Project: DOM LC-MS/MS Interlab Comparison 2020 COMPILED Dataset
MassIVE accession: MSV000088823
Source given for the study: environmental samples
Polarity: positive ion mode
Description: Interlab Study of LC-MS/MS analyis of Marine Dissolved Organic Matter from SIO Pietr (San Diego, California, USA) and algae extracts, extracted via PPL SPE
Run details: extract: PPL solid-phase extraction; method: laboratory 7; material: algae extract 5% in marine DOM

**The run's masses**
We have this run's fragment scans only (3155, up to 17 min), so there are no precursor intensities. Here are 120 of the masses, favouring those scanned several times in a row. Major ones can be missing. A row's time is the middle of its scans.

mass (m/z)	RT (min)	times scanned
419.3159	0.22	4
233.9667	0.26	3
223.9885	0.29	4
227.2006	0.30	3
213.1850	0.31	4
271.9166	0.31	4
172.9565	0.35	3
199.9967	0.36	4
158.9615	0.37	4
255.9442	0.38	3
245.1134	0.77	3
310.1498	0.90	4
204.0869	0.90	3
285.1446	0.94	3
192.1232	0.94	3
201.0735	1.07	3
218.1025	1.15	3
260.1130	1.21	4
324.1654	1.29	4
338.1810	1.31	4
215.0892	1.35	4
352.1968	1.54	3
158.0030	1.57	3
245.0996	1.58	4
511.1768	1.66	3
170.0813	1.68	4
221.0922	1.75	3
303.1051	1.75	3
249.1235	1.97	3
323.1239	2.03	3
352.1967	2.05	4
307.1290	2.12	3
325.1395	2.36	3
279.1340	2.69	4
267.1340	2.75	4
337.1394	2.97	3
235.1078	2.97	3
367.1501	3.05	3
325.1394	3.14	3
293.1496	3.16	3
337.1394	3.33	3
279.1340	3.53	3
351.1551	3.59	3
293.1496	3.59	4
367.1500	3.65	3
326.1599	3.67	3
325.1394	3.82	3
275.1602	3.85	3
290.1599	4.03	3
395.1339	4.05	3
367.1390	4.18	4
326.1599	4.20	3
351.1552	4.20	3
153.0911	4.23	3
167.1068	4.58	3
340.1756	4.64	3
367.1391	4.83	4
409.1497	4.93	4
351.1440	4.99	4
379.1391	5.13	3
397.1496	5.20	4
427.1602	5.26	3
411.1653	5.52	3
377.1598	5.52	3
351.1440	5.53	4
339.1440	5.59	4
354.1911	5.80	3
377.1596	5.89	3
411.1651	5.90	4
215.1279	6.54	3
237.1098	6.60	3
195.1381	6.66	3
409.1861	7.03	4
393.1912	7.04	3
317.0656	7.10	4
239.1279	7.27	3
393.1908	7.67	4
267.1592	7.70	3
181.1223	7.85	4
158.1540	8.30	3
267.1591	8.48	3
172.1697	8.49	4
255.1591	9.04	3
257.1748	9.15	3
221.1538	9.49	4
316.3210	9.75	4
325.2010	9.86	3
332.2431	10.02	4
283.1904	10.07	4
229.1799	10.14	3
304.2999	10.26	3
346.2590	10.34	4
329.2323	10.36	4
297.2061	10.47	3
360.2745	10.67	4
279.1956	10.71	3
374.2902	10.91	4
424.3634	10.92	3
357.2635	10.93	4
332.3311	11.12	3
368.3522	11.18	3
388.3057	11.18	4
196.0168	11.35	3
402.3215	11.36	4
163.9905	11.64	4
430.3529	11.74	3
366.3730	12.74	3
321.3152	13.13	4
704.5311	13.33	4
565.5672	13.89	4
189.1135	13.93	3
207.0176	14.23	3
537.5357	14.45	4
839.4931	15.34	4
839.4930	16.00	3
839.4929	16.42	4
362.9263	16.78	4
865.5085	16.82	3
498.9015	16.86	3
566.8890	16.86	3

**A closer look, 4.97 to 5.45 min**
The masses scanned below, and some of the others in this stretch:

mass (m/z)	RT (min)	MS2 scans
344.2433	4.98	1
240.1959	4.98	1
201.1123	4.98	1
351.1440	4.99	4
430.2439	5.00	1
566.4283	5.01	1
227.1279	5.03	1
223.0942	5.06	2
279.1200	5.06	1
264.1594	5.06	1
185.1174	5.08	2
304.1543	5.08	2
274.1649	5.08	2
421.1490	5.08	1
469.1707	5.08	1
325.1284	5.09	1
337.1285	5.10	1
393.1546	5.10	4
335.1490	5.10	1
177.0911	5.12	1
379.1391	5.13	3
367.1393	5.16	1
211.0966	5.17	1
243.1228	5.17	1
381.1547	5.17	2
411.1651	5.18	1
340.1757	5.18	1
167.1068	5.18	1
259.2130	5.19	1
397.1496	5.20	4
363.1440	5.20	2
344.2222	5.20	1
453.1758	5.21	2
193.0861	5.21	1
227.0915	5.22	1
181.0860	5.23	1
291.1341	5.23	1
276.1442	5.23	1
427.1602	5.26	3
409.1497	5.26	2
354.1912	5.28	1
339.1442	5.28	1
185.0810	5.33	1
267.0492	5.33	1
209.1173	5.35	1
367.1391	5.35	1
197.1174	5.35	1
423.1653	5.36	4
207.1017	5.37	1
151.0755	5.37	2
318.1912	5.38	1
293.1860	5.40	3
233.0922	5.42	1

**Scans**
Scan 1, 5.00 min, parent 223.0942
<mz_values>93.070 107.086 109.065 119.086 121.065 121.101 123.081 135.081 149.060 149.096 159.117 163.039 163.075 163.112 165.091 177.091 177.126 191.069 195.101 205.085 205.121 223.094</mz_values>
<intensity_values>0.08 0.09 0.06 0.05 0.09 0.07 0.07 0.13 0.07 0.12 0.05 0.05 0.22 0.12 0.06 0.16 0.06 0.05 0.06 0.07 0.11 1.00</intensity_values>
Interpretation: C10H16NaO4+; most likely C10H16O4 as [M+Na]+. No structure assigned.
Candidates for C10H16O4 [M+Na]+, with the chance of each: Camphoric acid, CC1(C(=O)O)CCC(C(=O)O)C1(C)C: 0.10; other: 0.90
Peak assignments: 223.094: C10H16NaO4+ (precursor); 205.085: C10H14NaO3+; 191.069: C9H12NaO3+; 165.091: C10H13O2+; 163.075: C10H11O2+; 149.096: C10H13O+; 149.060: C9H9O2+; 135.081: C9H11O+; 123.081: C8H11O+; 121.101: C9H13+; 121.065: C8H9O+; 119.086: C9H11+; 109.065: C7H9O+; 107.086: C8H11+; 93.070: C7H9+

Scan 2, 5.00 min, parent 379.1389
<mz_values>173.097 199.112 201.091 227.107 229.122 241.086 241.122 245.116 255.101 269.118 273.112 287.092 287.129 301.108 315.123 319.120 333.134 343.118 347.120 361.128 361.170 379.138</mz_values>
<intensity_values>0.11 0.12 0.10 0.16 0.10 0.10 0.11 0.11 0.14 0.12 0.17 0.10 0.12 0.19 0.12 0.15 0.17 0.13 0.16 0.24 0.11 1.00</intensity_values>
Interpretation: C19H23O8+; most likely C19H22O8 as [M+H]+. No structure assigned.
Peak assignments: 379.138: C19H23O8+ (precursor); 333.134: C18H21O6+; 315.123: C18H19O5+; 301.108: C17H17O5+; 287.129: C17H19O4+; 287.092: C16H15O5+; 273.112: C16H17O4+; 269.118: C17H17O3+; 241.122: C16H17O2+; 241.086: C15H13O3+; 229.122: C15H17O2+; 227.107: C15H15O2+; 199.112: C14H15O+; 173.097: C12H13O+

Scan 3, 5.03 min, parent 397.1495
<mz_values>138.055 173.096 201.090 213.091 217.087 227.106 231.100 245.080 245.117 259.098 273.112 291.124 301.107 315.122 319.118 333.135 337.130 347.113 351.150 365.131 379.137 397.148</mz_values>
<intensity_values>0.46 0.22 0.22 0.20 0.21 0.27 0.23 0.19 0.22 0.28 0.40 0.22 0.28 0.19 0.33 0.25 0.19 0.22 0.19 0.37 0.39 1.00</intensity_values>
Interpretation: C19H25O9+; most likely C19H24O9 as [M+H]+. No structure assigned.
Peak assignments: 397.148: C19H25O9+ (precursor); 347.113: C18H19O7+; 337.130: C17H21O7+; 333.135: C18H21O6+; 319.118: C17H19O6+; 301.107: C17H17O5+; 291.124: C16H19O5+; 259.098: C15H15O4+; 217.087: C13H13O3+; 173.096: C12H13O+

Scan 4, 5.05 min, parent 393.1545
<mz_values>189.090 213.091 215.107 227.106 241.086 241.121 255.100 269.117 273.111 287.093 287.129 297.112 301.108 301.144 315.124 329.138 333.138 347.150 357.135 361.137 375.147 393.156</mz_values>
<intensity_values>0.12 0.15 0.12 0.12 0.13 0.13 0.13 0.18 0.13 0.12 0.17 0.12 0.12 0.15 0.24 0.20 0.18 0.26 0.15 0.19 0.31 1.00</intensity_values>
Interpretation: C20H25O8+; most likely C20H24O8 as [M+H]+. No structure assigned.
Peak assignments: 393.156: C20H25O8+ (precursor); 357.135: C20H21O6+; 347.150: C19H23O6+; 315.124: C18H19O5+; 301.144: C18H21O4+; 301.108: C17H17O5+; 287.129: C17H19O4+; 269.117: C17H17O3+; 241.086: C15H13O3+; 215.107: C14H15O2+; 213.091: C14H13O2+

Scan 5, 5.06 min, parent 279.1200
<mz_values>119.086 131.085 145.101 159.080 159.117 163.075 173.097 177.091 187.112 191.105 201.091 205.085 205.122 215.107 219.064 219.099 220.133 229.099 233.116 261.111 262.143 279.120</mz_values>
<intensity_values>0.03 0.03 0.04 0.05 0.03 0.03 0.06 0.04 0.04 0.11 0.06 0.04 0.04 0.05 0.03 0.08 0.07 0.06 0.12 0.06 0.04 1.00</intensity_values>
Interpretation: Best ion formula, uncertain: C13H20NaO5+. This ion alone may not settle the call.
Peak assignments: 279.120: C13H20NaO5+ (precursor); 261.111: C13H18NaO4+; 233.116: C12H18NaO3+; 219.099: C11H16NaO3+; 219.064: C10H12NaO4+; 201.091: C13H13O2+; 191.105: C10H16NaO2+; 187.112: C13H15O+; 177.091: C11H13O2+; 173.097: C12H13O+; 163.075: C10H11O2+; 159.117: C12H15+; 159.080: C11H11O+; 145.101: C11H13+; 131.085: C10H11+; 119.086: C9H11+

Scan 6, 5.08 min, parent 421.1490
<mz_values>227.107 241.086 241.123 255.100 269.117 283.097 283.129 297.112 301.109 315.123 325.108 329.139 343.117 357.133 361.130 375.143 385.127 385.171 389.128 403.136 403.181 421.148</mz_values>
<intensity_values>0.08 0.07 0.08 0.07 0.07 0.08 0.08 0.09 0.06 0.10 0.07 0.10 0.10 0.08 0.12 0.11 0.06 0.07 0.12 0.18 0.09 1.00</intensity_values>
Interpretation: Composition C21H25O9+; not identified further.
Peak assignments: 421.148: C21H25O9+ (precursor); 361.130: C19H21O7+; 329.139: C19H21O5+; 325.108: C19H17O5+; 315.123: C18H19O5+; 301.109: C17H17O5+; 297.112: C18H17O4+; 283.097: C17H15O4+; 241.123: C16H17O2+; 241.086: C15H13O3+; 227.107: C15H15O2+

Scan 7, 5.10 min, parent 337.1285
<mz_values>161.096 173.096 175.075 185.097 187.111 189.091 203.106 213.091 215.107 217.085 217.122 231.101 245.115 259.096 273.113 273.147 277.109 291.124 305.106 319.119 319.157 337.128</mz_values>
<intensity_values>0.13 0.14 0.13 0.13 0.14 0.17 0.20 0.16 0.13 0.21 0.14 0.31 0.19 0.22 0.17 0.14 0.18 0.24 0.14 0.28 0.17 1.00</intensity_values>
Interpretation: Composition C17H21O7+; not identified further.
Peak assignments: 337.128: C17H21O7+ (precursor); 319.119: C17H19O6+; 291.124: C16H19O5+; 273.113: C16H17O4+; 215.107: C14H15O2+; 213.091: C14H13O2+; 203.106: C13H15O2+; 189.091: C12H13O2+; 187.111: C13H15O+; 185.097: C13H13O+; 175.075: C11H11O2+; 173.096: C12H13O+; 161.096: C11H13O+

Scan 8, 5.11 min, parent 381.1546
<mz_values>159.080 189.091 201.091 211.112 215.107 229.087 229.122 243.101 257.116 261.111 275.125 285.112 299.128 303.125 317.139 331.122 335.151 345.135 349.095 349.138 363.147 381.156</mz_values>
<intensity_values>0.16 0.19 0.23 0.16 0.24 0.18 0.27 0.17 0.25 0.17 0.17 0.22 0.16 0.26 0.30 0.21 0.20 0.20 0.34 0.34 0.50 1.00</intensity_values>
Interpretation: Composition C19H25O8+; not identified further.
Peak assignments: 381.156: C19H25O8+ (precursor); 345.135: C19H21O6+; 335.151: C18H23O6+; 317.139: C18H21O5+; 299.128: C18H19O4+; 229.087: C14H13O3+; 215.107: C14H15O2+; 211.112: C15H15O+; 201.091: C13H13O2+; 189.091: C12H13O2+; 159.080: C11H11O+

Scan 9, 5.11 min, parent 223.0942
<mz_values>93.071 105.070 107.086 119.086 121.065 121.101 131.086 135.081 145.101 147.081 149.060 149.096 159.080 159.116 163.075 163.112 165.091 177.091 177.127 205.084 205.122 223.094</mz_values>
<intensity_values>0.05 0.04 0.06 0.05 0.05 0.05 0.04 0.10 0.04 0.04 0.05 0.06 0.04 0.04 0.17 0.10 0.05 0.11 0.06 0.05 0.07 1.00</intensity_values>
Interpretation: C10H16NaO4+; most likely C10H16O4 as [M+Na]+. No structure assigned.
Candidates for C10H16O4 [M+Na]+, with the chance of each: Camphoric acid, CC1(C(=O)O)CCC(C(=O)O)C1(C)C: 0.10; other: 0.90
Peak assignments: 223.094: C10H16NaO4+ (precursor); 205.084: C10H14NaO3+; 165.091: C10H13O2+; 163.075: C10H11O2+; 149.096: C10H13O+; 149.060: C9H9O2+; 147.081: C10H11O+; 135.081: C9H11O+; 131.086: C10H11+; 121.101: C9H13+; 121.065: C8H9O+; 119.086: C9H11+; 107.086: C8H11+; 105.070: C8H9+; 93.071: C7H9+

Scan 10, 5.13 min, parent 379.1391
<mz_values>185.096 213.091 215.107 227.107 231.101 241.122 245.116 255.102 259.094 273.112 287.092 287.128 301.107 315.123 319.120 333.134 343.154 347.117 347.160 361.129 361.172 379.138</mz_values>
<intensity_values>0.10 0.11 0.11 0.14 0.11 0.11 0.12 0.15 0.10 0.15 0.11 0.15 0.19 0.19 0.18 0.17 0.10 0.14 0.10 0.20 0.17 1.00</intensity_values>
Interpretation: Appears at about the same time as scan 3, and together they fit one molecule, C19H24O9, as [M+H]+ there and [M+H-H2O]+ here. The ion is then C19H23O8+.
Peak assignments: 379.138: C19H23O8+ (precursor); 361.129: C19H21O7+; 333.134: C18H21O6+; 301.107: C17H17O5+; 287.128: C17H19O4+; 287.092: C16H15O5+; 273.112: C16H17O4+; 255.102: C16H15O3+; 227.107: C15H15O2+; 215.107: C14H15O2+; 213.091: C14H13O2+; 185.096: C13H13O+

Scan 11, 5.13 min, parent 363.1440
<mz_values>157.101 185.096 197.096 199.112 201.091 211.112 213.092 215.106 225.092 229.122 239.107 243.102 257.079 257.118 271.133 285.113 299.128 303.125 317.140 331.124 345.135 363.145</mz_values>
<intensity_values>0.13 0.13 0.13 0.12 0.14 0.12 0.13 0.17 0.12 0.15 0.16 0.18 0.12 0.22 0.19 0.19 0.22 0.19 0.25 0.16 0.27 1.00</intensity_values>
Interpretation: C19H23O7+; most likely C19H22O7 as [M+H]+. No structure assigned.
Candidates for C19H22O7 [M+H]+, with the chance of each: Nagilactone C, CC(C)c1oc(=O)cc2c1C(O)C1OC(=O)C3(C)C(O)C4OC4C2(C)C13: 0.12; other: 0.88
Peak assignments: 363.145: C19H23O7+ (precursor); 345.135: C19H21O6+; 317.140: C18H21O5+; 299.128: C18H19O4+; 285.113: C17H17O4+; 271.133: C17H19O3+; 257.118: C16H17O3+; 243.102: C15H15O3+; 239.107: C16H15O2+; 225.092: C15H13O2+; 215.106: C14H15O2+; 213.092: C14H13O2+; 211.112: C15H15O+; 201.091: C13H13O2+; 199.112: C14H15O+; 197.096: C14H13O+; 185.096: C13H13O+; 157.101: C12H13+

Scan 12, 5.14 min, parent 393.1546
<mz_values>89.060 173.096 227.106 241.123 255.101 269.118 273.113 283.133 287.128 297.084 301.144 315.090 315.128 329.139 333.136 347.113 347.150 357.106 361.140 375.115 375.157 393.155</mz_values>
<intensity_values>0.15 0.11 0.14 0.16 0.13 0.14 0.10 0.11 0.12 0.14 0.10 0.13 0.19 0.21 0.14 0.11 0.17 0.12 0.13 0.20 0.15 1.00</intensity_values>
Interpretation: Best ion formula, uncertain: C20H25O8+.
Peak assignments: 393.155: C20H25O8+ (precursor); 347.150: C19H23O6+; 347.113: C18H19O7+; 329.139: C19H21O5+; 301.144: C18H21O4+; 287.128: C17H19O4+; 283.133: C18H19O3+; 273.113: C16H17O4+; 269.118: C17H17O3+; 241.123: C16H17O2+; 173.096: C12H13O+; 89.060: C4H9O2+

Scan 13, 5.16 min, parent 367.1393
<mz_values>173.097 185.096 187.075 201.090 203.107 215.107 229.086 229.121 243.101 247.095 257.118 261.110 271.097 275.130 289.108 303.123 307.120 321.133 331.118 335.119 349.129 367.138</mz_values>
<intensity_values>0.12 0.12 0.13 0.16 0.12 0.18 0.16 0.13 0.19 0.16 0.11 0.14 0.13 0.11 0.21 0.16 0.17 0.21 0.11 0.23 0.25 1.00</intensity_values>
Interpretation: Best ion formula, uncertain: C18H23O8+.
Peak assignments: 367.138: C18H23O8+ (precursor); 349.129: C18H21O7+; 321.133: C17H21O6+; 303.123: C17H19O5+; 289.108: C16H17O5+; 275.130: C16H19O4+; 271.097: C16H15O4+; 257.118: C16H17O3+; 229.086: C14H13O3+; 215.107: C14H15O2+; 203.107: C13H15O2+; 187.075: C12H11O2+; 185.096: C13H13O+; 173.097: C12H13O+

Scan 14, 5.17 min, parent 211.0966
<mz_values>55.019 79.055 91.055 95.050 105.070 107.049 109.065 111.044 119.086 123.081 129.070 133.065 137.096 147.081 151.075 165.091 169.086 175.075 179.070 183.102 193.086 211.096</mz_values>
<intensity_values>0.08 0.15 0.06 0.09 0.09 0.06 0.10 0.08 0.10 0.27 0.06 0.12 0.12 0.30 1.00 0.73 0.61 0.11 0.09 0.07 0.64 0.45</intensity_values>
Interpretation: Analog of Hydroxyphenyllactic acid (O=C(O)C(O)Cc1ccc(O)cc1); mass difference +28.0313, +C2H4. Formula C11H14O4, [M+H]+. Treat the relationship as a lead only.
Peak assignments: 211.096: C11H15O4+ (precursor); 193.086: C11H13O3+; 175.075: C11H11O2+; 165.091: C10H13O2+; 151.075: C9H11O2+; 147.081: C10H11O+; 137.096: C9H13O+; 133.065: C9H9O+; 123.081: C8H11O+; 119.086: C9H11+; 109.065: C7H9O+; 107.049: C7H7O+; 95.050: C6H7O+; 91.055: C7H7+; 79.055: C6H7+

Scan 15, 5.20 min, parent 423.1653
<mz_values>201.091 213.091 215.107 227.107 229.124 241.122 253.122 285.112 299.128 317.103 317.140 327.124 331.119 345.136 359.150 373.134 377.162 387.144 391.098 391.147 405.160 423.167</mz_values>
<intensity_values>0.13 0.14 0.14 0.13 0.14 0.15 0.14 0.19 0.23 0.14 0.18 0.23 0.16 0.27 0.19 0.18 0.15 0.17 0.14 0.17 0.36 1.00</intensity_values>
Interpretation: C21H27O9+; most likely C21H26O9 as [M+H]+. No structure assigned.
Peak assignments: 423.167: C21H27O9+ (precursor); 359.150: C20H23O6+; 331.119: C18H19O6+; 327.124: C19H19O5+; 317.140: C18H21O5+; 317.103: C17H17O6+; 299.128: C18H19O4+; 285.112: C17H17O4+; 253.122: C17H17O2+; 241.122: C16H17O2+; 229.124: C15H17O2+; 227.107: C15H15O2+; 215.107: C14H15O2+; 213.091: C14H13O2+; 201.091: C13H13O2+

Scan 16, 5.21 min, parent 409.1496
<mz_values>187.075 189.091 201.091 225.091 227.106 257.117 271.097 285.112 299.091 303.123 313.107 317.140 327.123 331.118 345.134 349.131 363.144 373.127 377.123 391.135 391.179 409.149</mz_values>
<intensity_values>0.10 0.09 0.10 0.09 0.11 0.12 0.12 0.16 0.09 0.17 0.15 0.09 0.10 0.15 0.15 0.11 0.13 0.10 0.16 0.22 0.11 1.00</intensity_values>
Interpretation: C20H25O9+; most likely C20H24O9 as [M+H]+. No structure assigned.
Peak assignments: 409.149: C20H25O9+ (precursor); 377.123: C19H21O8+; 363.144: C19H23O7+; 345.134: C19H21O6+; 331.118: C18H19O6+; 327.123: C19H19O5+; 317.140: C18H21O5+; 303.123: C17H19O5+; 271.097: C16H15O4+; 257.117: C16H17O3+; 225.091: C15H13O2+; 189.091: C12H13O2+; 187.075: C12H11O2+

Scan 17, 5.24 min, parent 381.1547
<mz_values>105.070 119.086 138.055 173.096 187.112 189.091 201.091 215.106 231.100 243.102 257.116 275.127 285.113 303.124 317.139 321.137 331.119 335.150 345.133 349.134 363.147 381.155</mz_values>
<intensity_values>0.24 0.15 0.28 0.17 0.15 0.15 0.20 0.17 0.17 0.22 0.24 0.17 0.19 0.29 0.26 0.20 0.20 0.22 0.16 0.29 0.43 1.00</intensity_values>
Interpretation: C19H25O8+; most likely C19H24O8 as [M+H]+. No structure assigned.
Peak assignments: 381.155: C19H25O8+ (precursor); 335.150: C18H23O6+; 331.119: C18H19O6+; 317.139: C18H21O5+; 303.124: C17H19O5+; 285.113: C17H17O4+; 243.102: C15H15O3+; 215.106: C14H15O2+; 201.091: C13H13O2+; 189.091: C12H13O2+; 187.112: C13H15O+; 173.096: C12H13O+; 119.086: C9H11+; 105.070: C8H9+

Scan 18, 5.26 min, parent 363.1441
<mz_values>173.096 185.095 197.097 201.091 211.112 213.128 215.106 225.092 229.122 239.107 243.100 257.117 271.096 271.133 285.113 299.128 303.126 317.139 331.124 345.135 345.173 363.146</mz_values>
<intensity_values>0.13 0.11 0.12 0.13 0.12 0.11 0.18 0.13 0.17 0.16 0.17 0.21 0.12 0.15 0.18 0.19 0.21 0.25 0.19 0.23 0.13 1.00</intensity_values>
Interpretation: C19H23O7+; most likely C19H22O7 as [M+H]+. No structure assigned.
Peak assignments: 363.146: C19H23O7+ (precursor); 345.135: C19H21O6+; 317.139: C18H21O5+; 299.128: C18H19O4+; 285.113: C17H17O4+; 271.133: C17H19O3+; 257.117: C16H17O3+; 239.107: C16H15O2+; 225.092: C15H13O2+; 213.128: C15H17O+; 211.112: C15H15O+; 201.091: C13H13O2+; 197.097: C14H13O+; 173.096: C12H13O+

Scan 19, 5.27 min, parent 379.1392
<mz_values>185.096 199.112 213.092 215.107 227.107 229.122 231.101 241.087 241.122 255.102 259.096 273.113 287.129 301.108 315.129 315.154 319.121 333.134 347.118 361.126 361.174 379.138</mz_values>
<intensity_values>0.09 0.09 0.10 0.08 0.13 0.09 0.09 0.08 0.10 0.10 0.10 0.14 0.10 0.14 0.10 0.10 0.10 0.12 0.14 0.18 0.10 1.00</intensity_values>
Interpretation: This mass peaks at the same time as that of scan 3, and the two masses fit one molecule, C19H24O9, as [M+H]+ there and [M+H-H2O]+ here. That would make the ion C19H23O8+.
Peak assignments: 379.138: C19H23O8+ (precursor); 333.134: C18H21O6+; 301.108: C17H17O5+; 287.129: C17H19O4+; 273.113: C16H17O4+; 255.102: C16H15O3+; 241.087: C15H13O3+; 229.122: C15H17O2+; 227.107: C15H15O2+; 215.107: C14H15O2+; 213.092: C14H13O2+; 199.112: C14H15O+; 185.096: C13H13O+

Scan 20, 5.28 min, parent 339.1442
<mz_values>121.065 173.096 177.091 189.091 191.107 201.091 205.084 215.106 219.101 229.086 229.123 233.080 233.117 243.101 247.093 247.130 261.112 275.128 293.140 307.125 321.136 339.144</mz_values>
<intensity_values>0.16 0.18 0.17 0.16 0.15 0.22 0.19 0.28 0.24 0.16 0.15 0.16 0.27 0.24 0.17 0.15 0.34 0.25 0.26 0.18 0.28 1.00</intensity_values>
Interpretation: C17H23O7+; most likely C17H22O7 as [M+H]+. No structure assigned. This scan alone may not settle the call.
Peak assignments: 339.144: C17H23O7+ (precursor); 293.140: C16H21O5+; 275.128: C16H19O4+; 229.123: C15H17O2+; 229.086: C14H13O3+; 215.106: C14H15O2+; 201.091: C13H13O2+; 191.107: C12H15O2+; 189.091: C12H13O2+; 177.091: C11H13O2+; 173.096: C12H13O+; 121.065: C8H9O+

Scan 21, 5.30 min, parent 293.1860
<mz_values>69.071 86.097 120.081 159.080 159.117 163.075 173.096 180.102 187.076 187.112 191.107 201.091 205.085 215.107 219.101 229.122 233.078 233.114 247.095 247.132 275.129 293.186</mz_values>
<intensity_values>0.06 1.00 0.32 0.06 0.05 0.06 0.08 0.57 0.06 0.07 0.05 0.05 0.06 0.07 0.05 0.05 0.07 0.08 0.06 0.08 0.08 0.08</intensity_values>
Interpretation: Tentatively COC(=O)C(Cc1ccccc1)NC(=O)C(N)CC(C)C or a related isomer (C16H24N2O3, [M+H]+).
Candidates for C16H24N2O3 [M+H]+, with the chance of each: COC(=O)C(Cc1ccccc1)NC(=O)C(N)CC(C)C: 0.39; other: 0.61
Peak assignments: 293.186: C16H25N2O3+ (precursor); 229.122: C15H17O2+; 215.107: C14H15O2+; 201.091: C13H13O2+; 191.107: C12H15O2+; 187.112: C13H15O+; 180.102: C10H14NO2+; 173.096: C12H13O+; 163.075: C10H11O2+; 159.117: C12H15+; 159.080: C11H11O+; 120.081: C8H10N+; 86.097: C5H12N+; 69.071: C5H9+

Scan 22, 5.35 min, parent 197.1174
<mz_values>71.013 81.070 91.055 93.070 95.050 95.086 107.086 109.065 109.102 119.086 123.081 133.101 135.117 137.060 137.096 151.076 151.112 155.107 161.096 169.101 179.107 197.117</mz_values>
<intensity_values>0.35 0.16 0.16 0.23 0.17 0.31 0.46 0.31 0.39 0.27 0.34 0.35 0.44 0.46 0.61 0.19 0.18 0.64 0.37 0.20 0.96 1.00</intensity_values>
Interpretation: C11H17O3+; most likely C11H16O3 as [M+H]+. No structure assigned.
Candidates for C11H16O3 [M+H]+, with the chance of each: Loliolide, CC1(C)CC(O)CC2(C)OC(=O)C=C12: 0.14; other: 0.86
Peak assignments: 197.117: C11H17O3+ (precursor); 179.107: C11H15O2+; 161.096: C11H13O+; 155.107: C9H15O2+; 151.112: C10H15O+; 151.076: C9H11O2+; 137.096: C9H13O+; 137.060: C8H9O2+; 135.117: C10H15+; 133.101: C10H13+; 123.081: C8H11O+; 119.086: C9H11+; 109.102: C8H13+; 109.065: C7H9O+; 107.086: C8H11+; 95.086: C7H11+; 95.050: C6H7O+; 93.070: C7H9+; 91.055: C7H7+; 81.070: C6H9+; 71.013: C3H3O2+

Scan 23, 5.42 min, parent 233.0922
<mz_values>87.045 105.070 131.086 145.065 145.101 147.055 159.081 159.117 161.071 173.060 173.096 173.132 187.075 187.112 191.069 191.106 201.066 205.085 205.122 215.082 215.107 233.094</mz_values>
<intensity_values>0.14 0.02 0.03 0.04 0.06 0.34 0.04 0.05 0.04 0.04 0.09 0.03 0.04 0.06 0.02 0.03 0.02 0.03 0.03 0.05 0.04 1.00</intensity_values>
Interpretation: C12H13N2O3+; most likely C12H12N2O3 as [M+H]+. No structure assigned.
Candidates for C12H12N2O3 [M+H]+, with the chance of each: methyl 3-(4-oxoquinazolin-3-yl)propanoate, COC(=O)CCn1cnc2ccccc2c1=O: 0.22; other: 0.78
Peak assignments: 233.094: C12H13N2O3+ (precursor); 215.082: C12H11N2O2+; 201.066: C11H9N2O2+; 173.060: C11H9O2+; 161.071: C9H9N2O+; 159.081: C11H11O+; 147.055: C8H7N2O+; 145.101: C11H13+; 145.065: C10H9O+; 131.086: C10H11+; 105.070: C8H9+; 87.045: C4H7O2+

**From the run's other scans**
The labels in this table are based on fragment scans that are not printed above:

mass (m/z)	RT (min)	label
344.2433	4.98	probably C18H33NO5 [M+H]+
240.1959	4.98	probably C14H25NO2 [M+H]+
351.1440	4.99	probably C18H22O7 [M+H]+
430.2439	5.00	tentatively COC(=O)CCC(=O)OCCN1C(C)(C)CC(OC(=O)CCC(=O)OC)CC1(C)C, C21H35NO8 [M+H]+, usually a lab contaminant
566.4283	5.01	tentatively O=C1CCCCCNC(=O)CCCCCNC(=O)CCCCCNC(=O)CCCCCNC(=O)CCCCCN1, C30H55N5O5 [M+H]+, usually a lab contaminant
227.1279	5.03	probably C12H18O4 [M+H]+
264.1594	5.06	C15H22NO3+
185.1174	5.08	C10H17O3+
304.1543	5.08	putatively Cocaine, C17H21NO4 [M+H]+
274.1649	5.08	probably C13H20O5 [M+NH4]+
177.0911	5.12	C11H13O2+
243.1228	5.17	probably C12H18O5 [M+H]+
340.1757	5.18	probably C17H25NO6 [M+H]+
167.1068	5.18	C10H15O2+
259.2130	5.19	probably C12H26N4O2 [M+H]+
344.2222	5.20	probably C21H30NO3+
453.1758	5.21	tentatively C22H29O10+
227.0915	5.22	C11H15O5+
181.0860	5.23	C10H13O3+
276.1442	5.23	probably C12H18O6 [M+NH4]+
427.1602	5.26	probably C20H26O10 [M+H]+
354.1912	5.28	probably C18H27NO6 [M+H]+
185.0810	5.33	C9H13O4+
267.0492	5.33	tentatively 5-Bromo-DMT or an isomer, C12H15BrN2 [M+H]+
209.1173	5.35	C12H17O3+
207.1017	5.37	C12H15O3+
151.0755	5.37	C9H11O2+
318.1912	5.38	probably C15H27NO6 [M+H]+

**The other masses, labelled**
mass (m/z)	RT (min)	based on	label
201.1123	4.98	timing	probably [M+H]+ of the molecule that gives 223.0942 (C10H16O4)
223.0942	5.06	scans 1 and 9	probably C10H16O4 [M+Na]+
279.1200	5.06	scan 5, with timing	probably [M+Na]+ of the molecule that gives 274.1649 (C13H20O5)
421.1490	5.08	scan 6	C21H25O9+
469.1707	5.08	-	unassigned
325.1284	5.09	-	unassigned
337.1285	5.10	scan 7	C17H21O7+
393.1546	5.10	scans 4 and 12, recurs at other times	probably C20H24O8 [M+H]+ (perhaps background, or a peak's tail)
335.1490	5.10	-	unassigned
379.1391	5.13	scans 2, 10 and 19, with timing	probably [M+H-H2O]+ of the molecule that gives 397.1496 (C19H24O9)
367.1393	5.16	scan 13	tentatively C18H23O8+
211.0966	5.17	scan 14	probably C11H14O4 [M+H]+
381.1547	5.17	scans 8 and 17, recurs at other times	probably C19H24O8 [M+H]+ (perhaps background, or a peak's tail)
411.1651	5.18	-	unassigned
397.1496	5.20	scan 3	probably C19H24O9 [M+H]+
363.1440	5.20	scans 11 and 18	probably C19H22O7 [M+H]+
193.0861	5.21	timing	probably [M+H-H2O]+ of the molecule that gives 211.0966 (C11H14O4)
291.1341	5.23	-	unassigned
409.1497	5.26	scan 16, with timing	probably [M+H-H2O]+ of the molecule that gives 427.1602 (C20H26O10)
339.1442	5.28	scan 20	probably C17H22O7 [M+H]+
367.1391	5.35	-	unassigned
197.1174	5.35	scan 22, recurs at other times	probably C11H16O3 [M+H]+ (perhaps background, or a peak's tail)
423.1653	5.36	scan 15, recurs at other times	probably C21H26O9 [M+H]+ (perhaps background, or a peak's tail)
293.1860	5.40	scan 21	tentatively COC(=O)C(Cc1ccccc1)NC(=O)C(N)CC(C)C or an isomer, C16H24N2O3 [M+H]+
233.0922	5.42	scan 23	probably C12H12N2O3 [M+H]+

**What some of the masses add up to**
- At 5.06 min, 2 masses probably come from one molecule, C10H16O4: 223.0942 [M+Na]+ and 201.1123 [M+H]+.
- At 5.08 min, 2 masses probably come from one molecule, C13H20O5: 274.1649 [M+NH4]+ and 279.1200 [M+Na]+.
- At 5.17 min, 2 masses probably come from one molecule, C11H14O4: 211.0966 [M+H]+ and 193.0861 [M+H-H2O]+.
- At 5.20 min, 2 masses probably come from one molecule, C19H24O9: 397.1496 [M+H]+ and 379.1391 [M+H-H2O]+.
- At 5.26 min, 2 masses probably come from one molecule, C20H26O10: 427.1602 [M+H]+ and 409.1497 [M+H-H2O]+.